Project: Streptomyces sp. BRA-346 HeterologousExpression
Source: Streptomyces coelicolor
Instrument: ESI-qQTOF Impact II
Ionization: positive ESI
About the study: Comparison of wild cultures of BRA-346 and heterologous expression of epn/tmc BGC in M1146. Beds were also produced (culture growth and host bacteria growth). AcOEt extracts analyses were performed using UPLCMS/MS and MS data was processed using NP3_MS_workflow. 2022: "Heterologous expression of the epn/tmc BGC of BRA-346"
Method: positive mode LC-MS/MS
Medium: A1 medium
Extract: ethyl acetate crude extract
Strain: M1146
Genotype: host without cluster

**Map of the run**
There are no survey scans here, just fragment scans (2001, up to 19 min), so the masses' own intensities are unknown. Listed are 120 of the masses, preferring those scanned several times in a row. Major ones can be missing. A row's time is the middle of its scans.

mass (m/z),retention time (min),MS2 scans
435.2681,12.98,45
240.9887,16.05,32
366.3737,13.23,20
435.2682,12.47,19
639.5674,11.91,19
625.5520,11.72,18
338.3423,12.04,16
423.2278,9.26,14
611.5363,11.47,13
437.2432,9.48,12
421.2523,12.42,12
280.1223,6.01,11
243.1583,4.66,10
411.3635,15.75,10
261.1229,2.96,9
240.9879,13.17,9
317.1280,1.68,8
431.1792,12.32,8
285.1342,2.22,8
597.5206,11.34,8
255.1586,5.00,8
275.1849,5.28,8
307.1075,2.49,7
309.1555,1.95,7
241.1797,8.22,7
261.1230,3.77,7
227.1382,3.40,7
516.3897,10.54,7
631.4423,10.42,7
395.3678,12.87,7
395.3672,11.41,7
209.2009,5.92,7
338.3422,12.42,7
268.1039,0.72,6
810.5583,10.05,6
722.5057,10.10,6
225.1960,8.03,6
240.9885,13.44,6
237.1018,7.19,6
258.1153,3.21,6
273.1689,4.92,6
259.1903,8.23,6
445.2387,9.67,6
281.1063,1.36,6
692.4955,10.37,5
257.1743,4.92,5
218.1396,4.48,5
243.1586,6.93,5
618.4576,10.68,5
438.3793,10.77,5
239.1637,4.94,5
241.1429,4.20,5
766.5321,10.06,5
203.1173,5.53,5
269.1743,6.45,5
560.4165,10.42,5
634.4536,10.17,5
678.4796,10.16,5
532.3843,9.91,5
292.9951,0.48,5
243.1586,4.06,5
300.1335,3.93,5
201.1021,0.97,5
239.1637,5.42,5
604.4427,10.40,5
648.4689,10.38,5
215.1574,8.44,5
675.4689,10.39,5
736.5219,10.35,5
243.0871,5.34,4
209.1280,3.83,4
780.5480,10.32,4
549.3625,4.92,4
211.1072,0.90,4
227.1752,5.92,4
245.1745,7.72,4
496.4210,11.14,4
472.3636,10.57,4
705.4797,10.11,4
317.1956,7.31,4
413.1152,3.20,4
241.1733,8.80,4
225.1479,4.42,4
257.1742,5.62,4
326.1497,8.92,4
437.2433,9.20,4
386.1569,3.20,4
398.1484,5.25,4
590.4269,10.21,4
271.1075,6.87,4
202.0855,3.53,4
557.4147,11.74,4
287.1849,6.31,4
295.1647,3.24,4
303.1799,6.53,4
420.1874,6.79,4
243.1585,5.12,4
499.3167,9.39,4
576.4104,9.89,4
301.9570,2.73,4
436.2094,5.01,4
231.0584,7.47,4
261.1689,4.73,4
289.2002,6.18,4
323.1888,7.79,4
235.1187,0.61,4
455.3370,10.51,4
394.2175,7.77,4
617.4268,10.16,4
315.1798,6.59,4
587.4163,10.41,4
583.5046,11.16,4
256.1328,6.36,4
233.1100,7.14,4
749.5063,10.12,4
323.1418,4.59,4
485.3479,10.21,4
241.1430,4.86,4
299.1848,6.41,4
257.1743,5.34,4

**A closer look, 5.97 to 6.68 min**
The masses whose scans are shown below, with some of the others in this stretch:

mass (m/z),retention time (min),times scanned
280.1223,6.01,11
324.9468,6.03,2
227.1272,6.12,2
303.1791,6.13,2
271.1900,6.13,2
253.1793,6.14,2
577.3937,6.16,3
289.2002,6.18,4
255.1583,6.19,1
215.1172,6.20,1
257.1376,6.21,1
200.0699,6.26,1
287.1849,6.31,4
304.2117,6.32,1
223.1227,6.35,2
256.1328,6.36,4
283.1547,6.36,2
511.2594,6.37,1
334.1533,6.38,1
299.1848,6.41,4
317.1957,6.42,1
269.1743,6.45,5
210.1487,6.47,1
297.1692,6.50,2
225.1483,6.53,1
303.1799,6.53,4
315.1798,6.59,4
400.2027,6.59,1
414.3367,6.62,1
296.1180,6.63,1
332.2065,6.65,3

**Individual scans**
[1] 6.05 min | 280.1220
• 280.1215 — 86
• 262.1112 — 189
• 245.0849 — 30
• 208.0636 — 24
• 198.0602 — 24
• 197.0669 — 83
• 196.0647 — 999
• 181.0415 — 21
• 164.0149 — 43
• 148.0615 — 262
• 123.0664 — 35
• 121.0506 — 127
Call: Ion C12H18N5OS+, likely [M+H]+ of C12H17N5OS; structure open. (p = 0.98).
Fragment ions: m/z 280.1215 C12H18N5OS+ (precursor) | m/z 262.1112 C12H16N5S+ | m/z 196.0647 C7H10N5S+ | m/z 148.0615 C6H6N5+ | m/z 121.0506 C5H5N4+

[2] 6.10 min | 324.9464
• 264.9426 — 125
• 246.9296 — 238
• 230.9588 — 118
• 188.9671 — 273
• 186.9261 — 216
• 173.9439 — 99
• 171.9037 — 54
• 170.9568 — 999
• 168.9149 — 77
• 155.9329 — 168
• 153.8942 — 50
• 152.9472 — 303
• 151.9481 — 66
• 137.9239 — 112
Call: Likely inorganic or metal-containing ion. (p = 0.80)

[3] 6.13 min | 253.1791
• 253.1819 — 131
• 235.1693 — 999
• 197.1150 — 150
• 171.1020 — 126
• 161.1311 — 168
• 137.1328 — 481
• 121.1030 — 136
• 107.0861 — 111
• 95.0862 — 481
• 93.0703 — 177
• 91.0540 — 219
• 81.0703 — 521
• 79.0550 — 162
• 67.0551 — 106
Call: Composition C15H25O3+; not identified further. (p = 1.00).
Fragment ions: m/z 253.1819 C15H25O3+ (precursor) | m/z 235.1693 C15H23O2+ | m/z 171.1020 C9H15O3+ | m/z 137.1328 C10H17+ | m/z 107.0861 C8H11+ | m/z 95.0862 C7H11+ | m/z 93.0703 C7H9+ | m/z 91.0540 C7H7+ | m/z 81.0703 C6H9+ | m/z 79.0550 C6H7+ | m/z 67.0551 C5H7+

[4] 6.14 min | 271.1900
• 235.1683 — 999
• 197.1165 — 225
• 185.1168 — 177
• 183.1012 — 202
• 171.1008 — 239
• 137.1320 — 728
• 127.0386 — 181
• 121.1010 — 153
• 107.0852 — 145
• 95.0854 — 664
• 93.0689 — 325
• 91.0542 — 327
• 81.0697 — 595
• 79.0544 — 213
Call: Ion C15H27O4+, likely [M+H]+ of C15H26O4; structure open. (p = 0.95).
Fragment ions: m/z 235.1683 C15H23O2+ | m/z 197.1165 C11H17O3+ | m/z 185.1168 C10H17O3+ | m/z 183.1012 C10H15O3+ | m/z 171.1008 C9H15O3+ | m/z 137.1320 C10H17+ | m/z 127.0386 C6H7O3+ | m/z 121.1010 C9H13+ | m/z 107.0852 C8H11+ | m/z 95.0854 C7H11+ | m/z 93.0689 C7H9+ | m/z 91.0542 C7H7+ | m/z 81.0697 C6H9+ | m/z 79.0544 C6H7+

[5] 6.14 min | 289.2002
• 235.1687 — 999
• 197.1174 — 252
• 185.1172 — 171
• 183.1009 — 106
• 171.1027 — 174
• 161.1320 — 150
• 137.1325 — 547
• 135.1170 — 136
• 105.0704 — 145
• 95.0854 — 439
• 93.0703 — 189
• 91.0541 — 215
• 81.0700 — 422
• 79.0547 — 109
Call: Ion C15H29O5+, likely [M+H]+ of C15H28O5; structure open. (p = 0.82).
Fragment ions: m/z 235.1687 C15H23O2+ | m/z 185.1172 C10H17O3+ | m/z 161.1320 C12H17+ | m/z 137.1325 C10H17+ | m/z 135.1170 C10H15+ | m/z 105.0704 C8H9+ | m/z 95.0854 C7H11+ | m/z 93.0703 C7H9+ | m/z 91.0541 C7H7+ | m/z 81.0700 C6H9+ | m/z 79.0547 C6H7+

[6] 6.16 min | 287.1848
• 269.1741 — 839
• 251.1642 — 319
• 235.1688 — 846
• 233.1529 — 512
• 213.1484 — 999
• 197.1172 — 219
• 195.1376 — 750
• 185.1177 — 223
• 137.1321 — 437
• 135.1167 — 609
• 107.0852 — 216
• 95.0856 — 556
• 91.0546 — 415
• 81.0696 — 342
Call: Ion C15H27O5+, likely [M+H]+ of C15H26O5; structure open. (p = 0.85).
Fragment ions: m/z 269.1741 C15H25O4+ | m/z 251.1642 C15H23O3+ | m/z 233.1529 C15H21O2+ | m/z 213.1484 C12H21O3+ | m/z 197.1172 C11H17O3+ | m/z 195.1376 C12H19O2+ | m/z 185.1177 C10H17O3+ | m/z 137.1321 C10H17+ | m/z 135.1167 C10H15+ | m/z 107.0852 C8H11+ | m/z 95.0856 C7H11+ | m/z 91.0546 C7H7+ | m/z 81.0696 C6H9+
Possible structures for C15H26O5 [M+H]+ (probability): CC1CCC2C(C)CCC3C(C)C(O)OC(O1)C23OO 9% | CC1CCC2C(C)C(O)OC3OC(C)(OO)CCC1C32 4% | something else 87%

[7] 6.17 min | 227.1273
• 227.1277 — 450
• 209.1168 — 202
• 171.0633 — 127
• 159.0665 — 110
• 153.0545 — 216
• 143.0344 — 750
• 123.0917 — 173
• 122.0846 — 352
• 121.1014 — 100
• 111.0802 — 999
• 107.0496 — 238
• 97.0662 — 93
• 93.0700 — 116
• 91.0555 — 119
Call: Ion C12H19O4+, likely [M+H]+ of C12H18O4; structure open. (p = 0.95).
Fragment ions: m/z 227.1277 C12H19O4+ (precursor) | m/z 209.1168 C12H17O3+ | m/z 153.0545 C8H9O3+ | m/z 143.0344 C6H7O4+ | m/z 121.1014 C9H13+ | m/z 111.0802 C7H11O+ | m/z 107.0496 C7H7O+ | m/z 93.0700 C7H9+

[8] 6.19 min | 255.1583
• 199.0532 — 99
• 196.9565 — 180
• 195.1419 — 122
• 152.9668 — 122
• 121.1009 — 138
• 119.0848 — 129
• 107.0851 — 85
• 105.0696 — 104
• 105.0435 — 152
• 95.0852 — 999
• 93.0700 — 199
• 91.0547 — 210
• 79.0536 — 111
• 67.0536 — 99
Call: Low-mass fragments fit 121.1009 C9H13+, 107.0851 C8H11+, 105.0696 C8H9+, 95.0852 C7H11+, 93.0700 C7H9+, 91.0547 C7H7+, 79.0536 C6H7+, 67.0536 C5H7+. Formula candidates: C14H23O4+, score 0.34. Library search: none.

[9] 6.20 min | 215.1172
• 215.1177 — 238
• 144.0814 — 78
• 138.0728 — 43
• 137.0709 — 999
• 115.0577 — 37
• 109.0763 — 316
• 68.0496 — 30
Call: Ion C13H15N2O+, likely [M+H]+ of C13H14N2O; structure open. (p = 0.92).
Fragment ions: m/z 215.1177 C13H15N2O+ (precursor) | m/z 144.0814 C10H10N+ | m/z 137.0709 C7H9N2O+ | m/z 109.0763 C6H9N2+
Possible structures for C13H14N2O [M+H]+ (probability): Butrepyrazinone, Cc1nc(Cc2ccccc2)c(=O)[nH]c1C 36% | 6-benzyl-3,5-dimethyl-1H-pyrazin-2-one, Cc1nc(C)c(=O)[nH]c1Cc1ccccc1 4% | something else 60%

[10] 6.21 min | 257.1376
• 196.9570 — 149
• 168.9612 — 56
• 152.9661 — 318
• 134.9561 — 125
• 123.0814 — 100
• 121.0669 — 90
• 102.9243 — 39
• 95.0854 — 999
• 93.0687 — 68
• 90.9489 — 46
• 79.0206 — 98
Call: Precursor loses C6H10O5 to 95.0854. Low-mass fragments fit 95.0854 C7H11+. Formula: undetermined. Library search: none.

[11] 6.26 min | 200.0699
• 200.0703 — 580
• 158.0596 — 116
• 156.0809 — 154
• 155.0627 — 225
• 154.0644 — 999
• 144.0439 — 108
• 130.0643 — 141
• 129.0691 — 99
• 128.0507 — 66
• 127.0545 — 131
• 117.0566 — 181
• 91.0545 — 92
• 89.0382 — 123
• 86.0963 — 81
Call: Ion C12H10NO2+, likely [M+H]+ of C12H9NO2; structure open. (p = 0.86). Likely class: Indoles and derivatives.
Fragment ions: m/z 200.0703 C12H10NO2+ (precursor) | m/z 158.0596 C10H8NO+ | m/z 156.0809 C11H10N+ | m/z 154.0644 C11H8N+ | m/z 144.0439 C9H6NO+ | m/z 130.0643 C9H8N+ | m/z 129.0691 C10H9+ | m/z 127.0545 C10H7+ | m/z 117.0566 C8H7N+• | m/z 91.0545 C7H7+ | m/z 89.0382 C7H5+
Possible structures for C12H9NO2 [M+H]+ (probability): 4-(1H-indol-5-yl)but-3-ynoic acid, O=C(O)CC#Cc1ccc2[nH]ccc2c1 8% | 3-(1H-indol-3-yl)-2H-furan-5-one, O=C1C=C(c2c[nH]c3ccccc23)CO1 3% | something else 89%

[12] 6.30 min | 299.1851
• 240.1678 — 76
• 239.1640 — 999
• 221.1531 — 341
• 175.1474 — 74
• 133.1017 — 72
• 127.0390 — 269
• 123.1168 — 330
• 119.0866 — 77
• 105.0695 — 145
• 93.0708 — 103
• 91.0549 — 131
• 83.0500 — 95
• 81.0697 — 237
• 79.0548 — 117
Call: Ion C16H27O5+, likely [M+H]+ of C16H26O5; structure open. (p = 0.85).
Fragment ions: m/z 239.1640 C14H23O3+ | m/z 221.1531 C14H21O2+ | m/z 175.1474 C13H19+ | m/z 133.1017 C10H13+ | m/z 127.0390 C6H7O3+ | m/z 123.1168 C9H15+ | m/z 105.0695 C8H9+ | m/z 93.0708 C7H9+ | m/z 91.0549 C7H7+ | m/z 83.0500 C5H7O+ | m/z 81.0697 C6H9+ | m/z 79.0548 C6H7+

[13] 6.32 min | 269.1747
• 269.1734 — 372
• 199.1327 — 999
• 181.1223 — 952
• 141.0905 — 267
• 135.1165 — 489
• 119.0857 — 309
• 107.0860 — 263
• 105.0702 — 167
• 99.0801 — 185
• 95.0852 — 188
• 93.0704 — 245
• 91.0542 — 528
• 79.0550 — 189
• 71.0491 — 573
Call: Composition C15H25O4+; not identified further. (p = 1.00).
Fragment ions: m/z 269.1734 C15H25O4+ (precursor) | m/z 199.1327 C11H19O3+ | m/z 181.1223 C11H17O2+ | m/z 141.0905 C8H13O2+ | m/z 135.1165 C10H15+ | m/z 119.0857 C9H11+ | m/z 107.0860 C8H11+ | m/z 105.0702 C8H9+ | m/z 99.0801 C6H11O+ | m/z 95.0852 C7H11+ | m/z 93.0704 C7H9+ | m/z 91.0542 C7H7+ | m/z 79.0550 C6H7+ | m/z 71.0491 C4H7O+

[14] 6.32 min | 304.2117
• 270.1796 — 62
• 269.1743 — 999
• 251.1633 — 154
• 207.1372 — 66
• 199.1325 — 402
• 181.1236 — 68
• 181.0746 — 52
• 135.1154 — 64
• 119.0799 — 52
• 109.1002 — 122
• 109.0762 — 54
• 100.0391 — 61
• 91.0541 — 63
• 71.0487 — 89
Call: Comes out with scan 6, and the two masses fit one molecule, C15H26O5, as [M+H]+ there and [M+NH4]+ here. That would make the ion C15H30NO5+.
Fragment ions: m/z 269.1743 C15H25O4+ | m/z 251.1633 C15H23O3+ | m/z 207.1372 C13H19O2+ | m/z 199.1325 C11H19O3+ | m/z 109.1002 C8H13+ | m/z 100.0391 C4H6NO2+ | m/z 91.0541 C7H7+ | m/z 71.0487 C4H7O+

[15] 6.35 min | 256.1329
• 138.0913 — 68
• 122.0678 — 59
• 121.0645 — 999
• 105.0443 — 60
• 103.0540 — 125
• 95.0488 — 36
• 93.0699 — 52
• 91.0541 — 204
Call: Composition C16H18NO2+; not identified further. (p = 1.00).
Fragment ions: m/z 138.0913 C8H12NO+ | m/z 121.0645 C8H9O+ | m/z 103.0540 C8H7+ | m/z 93.0699 C7H9+ | m/z 91.0541 C7H7+

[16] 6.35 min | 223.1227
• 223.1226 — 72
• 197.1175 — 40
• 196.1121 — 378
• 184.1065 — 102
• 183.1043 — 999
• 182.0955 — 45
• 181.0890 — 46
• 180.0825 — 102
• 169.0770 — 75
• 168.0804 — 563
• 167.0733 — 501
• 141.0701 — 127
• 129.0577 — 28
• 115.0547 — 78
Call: Composition C15H15N2+; not identified further. (p = 0.99).
Fragment ions: m/z 223.1226 C15H15N2+ (precursor) | m/z 196.1121 C14H14N+ | m/z 183.1043 C13H13N+• | m/z 182.0955 C13H12N+ | m/z 168.0804 C12H10N+ | m/z 167.0733 C12H9N+• | m/z 141.0701 C11H9+ | m/z 115.0547 C9H7+

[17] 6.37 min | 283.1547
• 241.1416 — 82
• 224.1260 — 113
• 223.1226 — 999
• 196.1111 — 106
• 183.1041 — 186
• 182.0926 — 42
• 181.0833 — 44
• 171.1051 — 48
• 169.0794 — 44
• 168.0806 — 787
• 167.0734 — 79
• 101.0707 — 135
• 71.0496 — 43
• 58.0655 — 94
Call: Formula candidates: C16H19N4O+, score 0.82. Top candidate: [M+H]+ of C16H18N4O. Assuming C16H19N4O+: fragment formulas: 223.1226 C15H15N2+, 196.1111 C14H14N+, 168.0806 C12H10N+, 101.0707 C4H9N2O+, 71.0496 C4H7O+, 58.0655 C3H8N+. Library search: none.

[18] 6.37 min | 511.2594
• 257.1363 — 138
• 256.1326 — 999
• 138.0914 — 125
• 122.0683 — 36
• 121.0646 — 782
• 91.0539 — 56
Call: [2M+H]+ of C16H17NO2; best candidate, uncertain: N-[2-(4-hydroxyphenyl)ethyl]-2-phenylacetamide, O=C(Cc1ccccc1)NCCc1ccc(O)cc1. This ion alone may not settle the call. (p = 0.51).
Fragment ions: m/z 256.1326 C16H18NO2+ | m/z 138.0914 C8H12NO+ | m/z 121.0646 C8H9O+ | m/z 91.0539 C7H7+

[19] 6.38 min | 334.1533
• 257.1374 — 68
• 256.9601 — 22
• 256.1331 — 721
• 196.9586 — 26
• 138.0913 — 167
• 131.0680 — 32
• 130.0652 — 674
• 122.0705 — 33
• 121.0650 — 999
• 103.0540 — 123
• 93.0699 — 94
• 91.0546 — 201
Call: Low-mass fragments fit 138.0913 C8H12NO+, 130.0652 C9H8N+, 121.0650 C8H9O+, 103.0540 C8H7+, 93.0699 C7H9+, 91.0546 C7H7+. Formula: undetermined. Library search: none.

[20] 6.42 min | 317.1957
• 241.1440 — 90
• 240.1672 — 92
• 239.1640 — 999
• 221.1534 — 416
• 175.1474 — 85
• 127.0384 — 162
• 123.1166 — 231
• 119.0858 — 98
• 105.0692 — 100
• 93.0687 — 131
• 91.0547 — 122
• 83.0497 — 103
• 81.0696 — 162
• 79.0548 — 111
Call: Ion C16H29O6+, likely [M+H]+ of C16H28O6; structure open. (p = 0.97).
Fragment ions: m/z 241.1440 C13H21O4+ | m/z 239.1640 C14H23O3+ | m/z 221.1534 C14H21O2+ | m/z 175.1474 C13H19+ | m/z 127.0384 C6H7O3+ | m/z 123.1166 C9H15+ | m/z 119.0858 C9H11+ | m/z 105.0692 C8H9+ | m/z 91.0547 C7H7+ | m/z 83.0497 C5H7O+ | m/z 81.0696 C6H9+ | m/z 79.0548 C6H7+

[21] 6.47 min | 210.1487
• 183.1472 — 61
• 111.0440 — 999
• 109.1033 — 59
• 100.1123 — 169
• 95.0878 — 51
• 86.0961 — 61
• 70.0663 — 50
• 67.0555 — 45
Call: Ion C12H20NO2+, likely [M+H]+ of C12H19NO2; structure open. (p = 0.94).
Fragment ions: m/z 111.0440 C6H7O2+ | m/z 100.1123 C6H14N+ | m/z 86.0961 C5H12N+
Possible structures for C12H19NO2 [M+H]+ (probability): [5-[(cyclohexylamino)methyl]furan-2-yl]methanol, OCc1ccc(CNC2CCCCC2)o1 38% | something else 62%

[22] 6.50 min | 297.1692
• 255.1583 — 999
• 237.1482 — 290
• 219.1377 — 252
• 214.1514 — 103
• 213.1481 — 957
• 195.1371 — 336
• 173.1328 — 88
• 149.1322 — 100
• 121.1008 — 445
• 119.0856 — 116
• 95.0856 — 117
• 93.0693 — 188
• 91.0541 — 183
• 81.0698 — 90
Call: Ion C16H25O5+, likely [M+H]+ of C16H24O5; structure open. (p = 0.95).
Fragment ions: m/z 255.1583 C14H23O4+ | m/z 237.1482 C14H21O3+ | m/z 219.1377 C14H19O2+ | m/z 213.1481 C12H21O3+ | m/z 195.1371 C12H19O2+ | m/z 173.1328 C13H17+ | m/z 149.1322 C11H17+ | m/z 121.1008 C9H13+ | m/z 119.0856 C9H11+ | m/z 95.0856 C7H11+ | m/z 93.0693 C7H9+ | m/z 91.0541 C7H7+ | m/z 81.0698 C6H9+

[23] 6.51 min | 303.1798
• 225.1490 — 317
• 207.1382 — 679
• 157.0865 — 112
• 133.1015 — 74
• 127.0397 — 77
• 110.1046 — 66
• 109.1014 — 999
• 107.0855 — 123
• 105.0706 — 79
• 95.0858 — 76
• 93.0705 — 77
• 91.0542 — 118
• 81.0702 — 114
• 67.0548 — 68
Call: Ion C15H27O6+, likely [M+H]+ of C15H26O6; structure open. (p = 0.95).
Fragment ions: m/z 225.1490 C13H21O3+ | m/z 207.1382 C13H19O2+ | m/z 157.0865 C8H13O3+ | m/z 133.1015 C10H13+ | m/z 127.0397 C6H7O3+ | m/z 109.1014 C8H13+ | m/z 107.0855 C8H11+ | m/z 105.0706 C8H9+ | m/z 95.0858 C7H11+ | m/z 93.0705 C7H9+ | m/z 91.0542 C7H7+ | m/z 81.0702 C6H9+ | m/z 67.0548 C5H7+

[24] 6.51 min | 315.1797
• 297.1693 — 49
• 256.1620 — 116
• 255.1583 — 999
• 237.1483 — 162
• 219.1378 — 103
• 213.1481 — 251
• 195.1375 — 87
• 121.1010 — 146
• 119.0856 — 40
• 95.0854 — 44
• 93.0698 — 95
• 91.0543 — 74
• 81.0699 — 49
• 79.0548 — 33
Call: Ion C16H27O6+, likely [M+H]+ of C16H26O6; structure open. (p = 0.94).
Fragment ions: m/z 297.1693 C16H25O5+ | m/z 255.1583 C14H23O4+ | m/z 237.1483 C14H21O3+ | m/z 219.1378 C14H19O2+ | m/z 213.1481 C12H21O3+ | m/z 195.1375 C12H19O2+ | m/z 121.1010 C9H13+ | m/z 95.0854 C7H11+ | m/z 93.0698 C7H9+ | m/z 91.0543 C7H7+ | m/z 81.0699 C6H9+

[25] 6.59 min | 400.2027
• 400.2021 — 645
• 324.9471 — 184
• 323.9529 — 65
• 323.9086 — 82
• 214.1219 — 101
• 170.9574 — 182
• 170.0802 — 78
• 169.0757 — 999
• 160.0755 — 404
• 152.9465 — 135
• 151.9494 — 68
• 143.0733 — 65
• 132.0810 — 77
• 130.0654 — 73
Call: Low-mass fragments fit 132.0810 C9H10N+, 130.0654 C9H8N+. Formula: undetermined. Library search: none.

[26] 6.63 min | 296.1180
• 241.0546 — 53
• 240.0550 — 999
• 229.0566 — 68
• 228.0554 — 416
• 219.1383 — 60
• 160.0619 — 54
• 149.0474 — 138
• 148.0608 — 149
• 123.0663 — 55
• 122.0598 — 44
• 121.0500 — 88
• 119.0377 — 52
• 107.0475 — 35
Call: Precursor loses C4H8 to 240.0550, C5H8 to 228.0554. Low-mass fragments fit 160.0619 C7H6N5+, 123.0663 C5H7N4+. Formula: undetermined. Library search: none.

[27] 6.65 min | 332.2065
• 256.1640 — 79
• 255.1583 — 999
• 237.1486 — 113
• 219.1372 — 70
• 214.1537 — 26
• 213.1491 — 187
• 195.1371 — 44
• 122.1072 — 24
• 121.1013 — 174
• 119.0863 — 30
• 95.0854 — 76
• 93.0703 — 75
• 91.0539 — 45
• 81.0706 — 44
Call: Appears at about the same time as scan 24, and the two masses fit one molecule, C16H26O6, as [M+H]+ there and [M+NH4]+ here. So this ion is probably C16H30NO6+.
Fragment ions: m/z 255.1583 C14H23O4+ | m/z 237.1486 C14H21O3+ | m/z 219.1372 C14H19O2+ | m/z 213.1491 C12H21O3+ | m/z 195.1371 C12H19O2+ | m/z 121.1013 C9H13+ | m/z 95.0854 C7H11+ | m/z 93.0703 C7H9+ | m/z 91.0539 C7H7+ | m/z 81.0706 C6H9+

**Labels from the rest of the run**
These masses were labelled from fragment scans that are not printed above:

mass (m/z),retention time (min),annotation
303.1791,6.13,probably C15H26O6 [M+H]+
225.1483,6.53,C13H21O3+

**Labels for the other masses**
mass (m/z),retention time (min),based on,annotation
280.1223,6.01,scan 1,probably C12H17N5OS [M+H]+
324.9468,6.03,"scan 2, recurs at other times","probably an inorganic or metal-containing ion (perhaps background, or a peak's tail)"
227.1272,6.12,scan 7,probably C12H18O4 [M+H]+
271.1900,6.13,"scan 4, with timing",probably [M+H-H2O]+ of the molecule that gives 289.2002 (C15H28O5)
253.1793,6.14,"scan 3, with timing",probably [M+H-2H2O]+ of the molecule that gives 289.2002 (C15H28O5)
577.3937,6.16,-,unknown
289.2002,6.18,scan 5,probably C15H28O5 [M+H]+
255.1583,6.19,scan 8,unknown
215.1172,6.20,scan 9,probably C13H14N2O [M+H]+
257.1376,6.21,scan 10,unknown
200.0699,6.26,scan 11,probably C12H9NO2 [M+H]+
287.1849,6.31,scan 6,probably C15H26O5 [M+H]+
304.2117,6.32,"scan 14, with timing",probably [M+NH4]+ of the molecule that gives 287.1849 (C15H26O5)
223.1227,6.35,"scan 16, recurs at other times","C15H15N2+ (perhaps background, or a peak's tail)"
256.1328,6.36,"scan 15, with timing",probably [M+H]+ of the molecule that gives 511.2594 (C16H17NO2)
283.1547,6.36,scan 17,unknown
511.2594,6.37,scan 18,"tentatively N-[2-(4-hydroxyphenyl)ethyl]-2-phenylacetamide, C16H17NO2 [2M+H]+"
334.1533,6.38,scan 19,unknown
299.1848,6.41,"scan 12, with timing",probably [M+H-H2O]+ of the molecule that gives 317.1957 (C16H28O6)
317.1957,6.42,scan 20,probably C16H28O6 [M+H]+
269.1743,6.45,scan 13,C15H25O4+
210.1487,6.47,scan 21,probably C12H19NO2 [M+H]+
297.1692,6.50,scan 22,probably C16H24O5 [M+H]+
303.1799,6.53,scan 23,probably C15H26O6 [M+H]+
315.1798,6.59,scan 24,probably C16H26O6 [M+H]+
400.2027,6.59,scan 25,unknown
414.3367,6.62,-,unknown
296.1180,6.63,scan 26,unknown
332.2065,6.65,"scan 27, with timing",probably [M+NH4]+ of the molecule that gives 315.1798 (C16H26O6)

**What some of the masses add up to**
- At 6.18 min, 3 masses probably come from one molecule, C15H28O5: 289.2002 [M+H]+, 271.1900 [M+H-H2O]+ and 253.1793 [M+H-2H2O]+.
- At 6.31 min, 2 masses probably come from one molecule, C15H26O5: 287.1849 [M+H]+ and 304.2117 [M+NH4]+.
- At 6.37 min, 2 masses probably come from one molecule, tentatively N-[2-(4-hydroxyphenyl)ethyl]-2-phenylacetamide (C16H17NO2): 511.2594 [2M+H]+ and 256.1328 [M+H]+.
- At 6.42 min, 2 masses probably come from one molecule, C16H28O6: 317.1957 [M+H]+ and 299.1848 [M+H-H2O]+.
- At 6.59 min, 2 masses probably come from one molecule, C16H26O6: 315.1798 [M+H]+ and 332.2065 [M+NH4]+.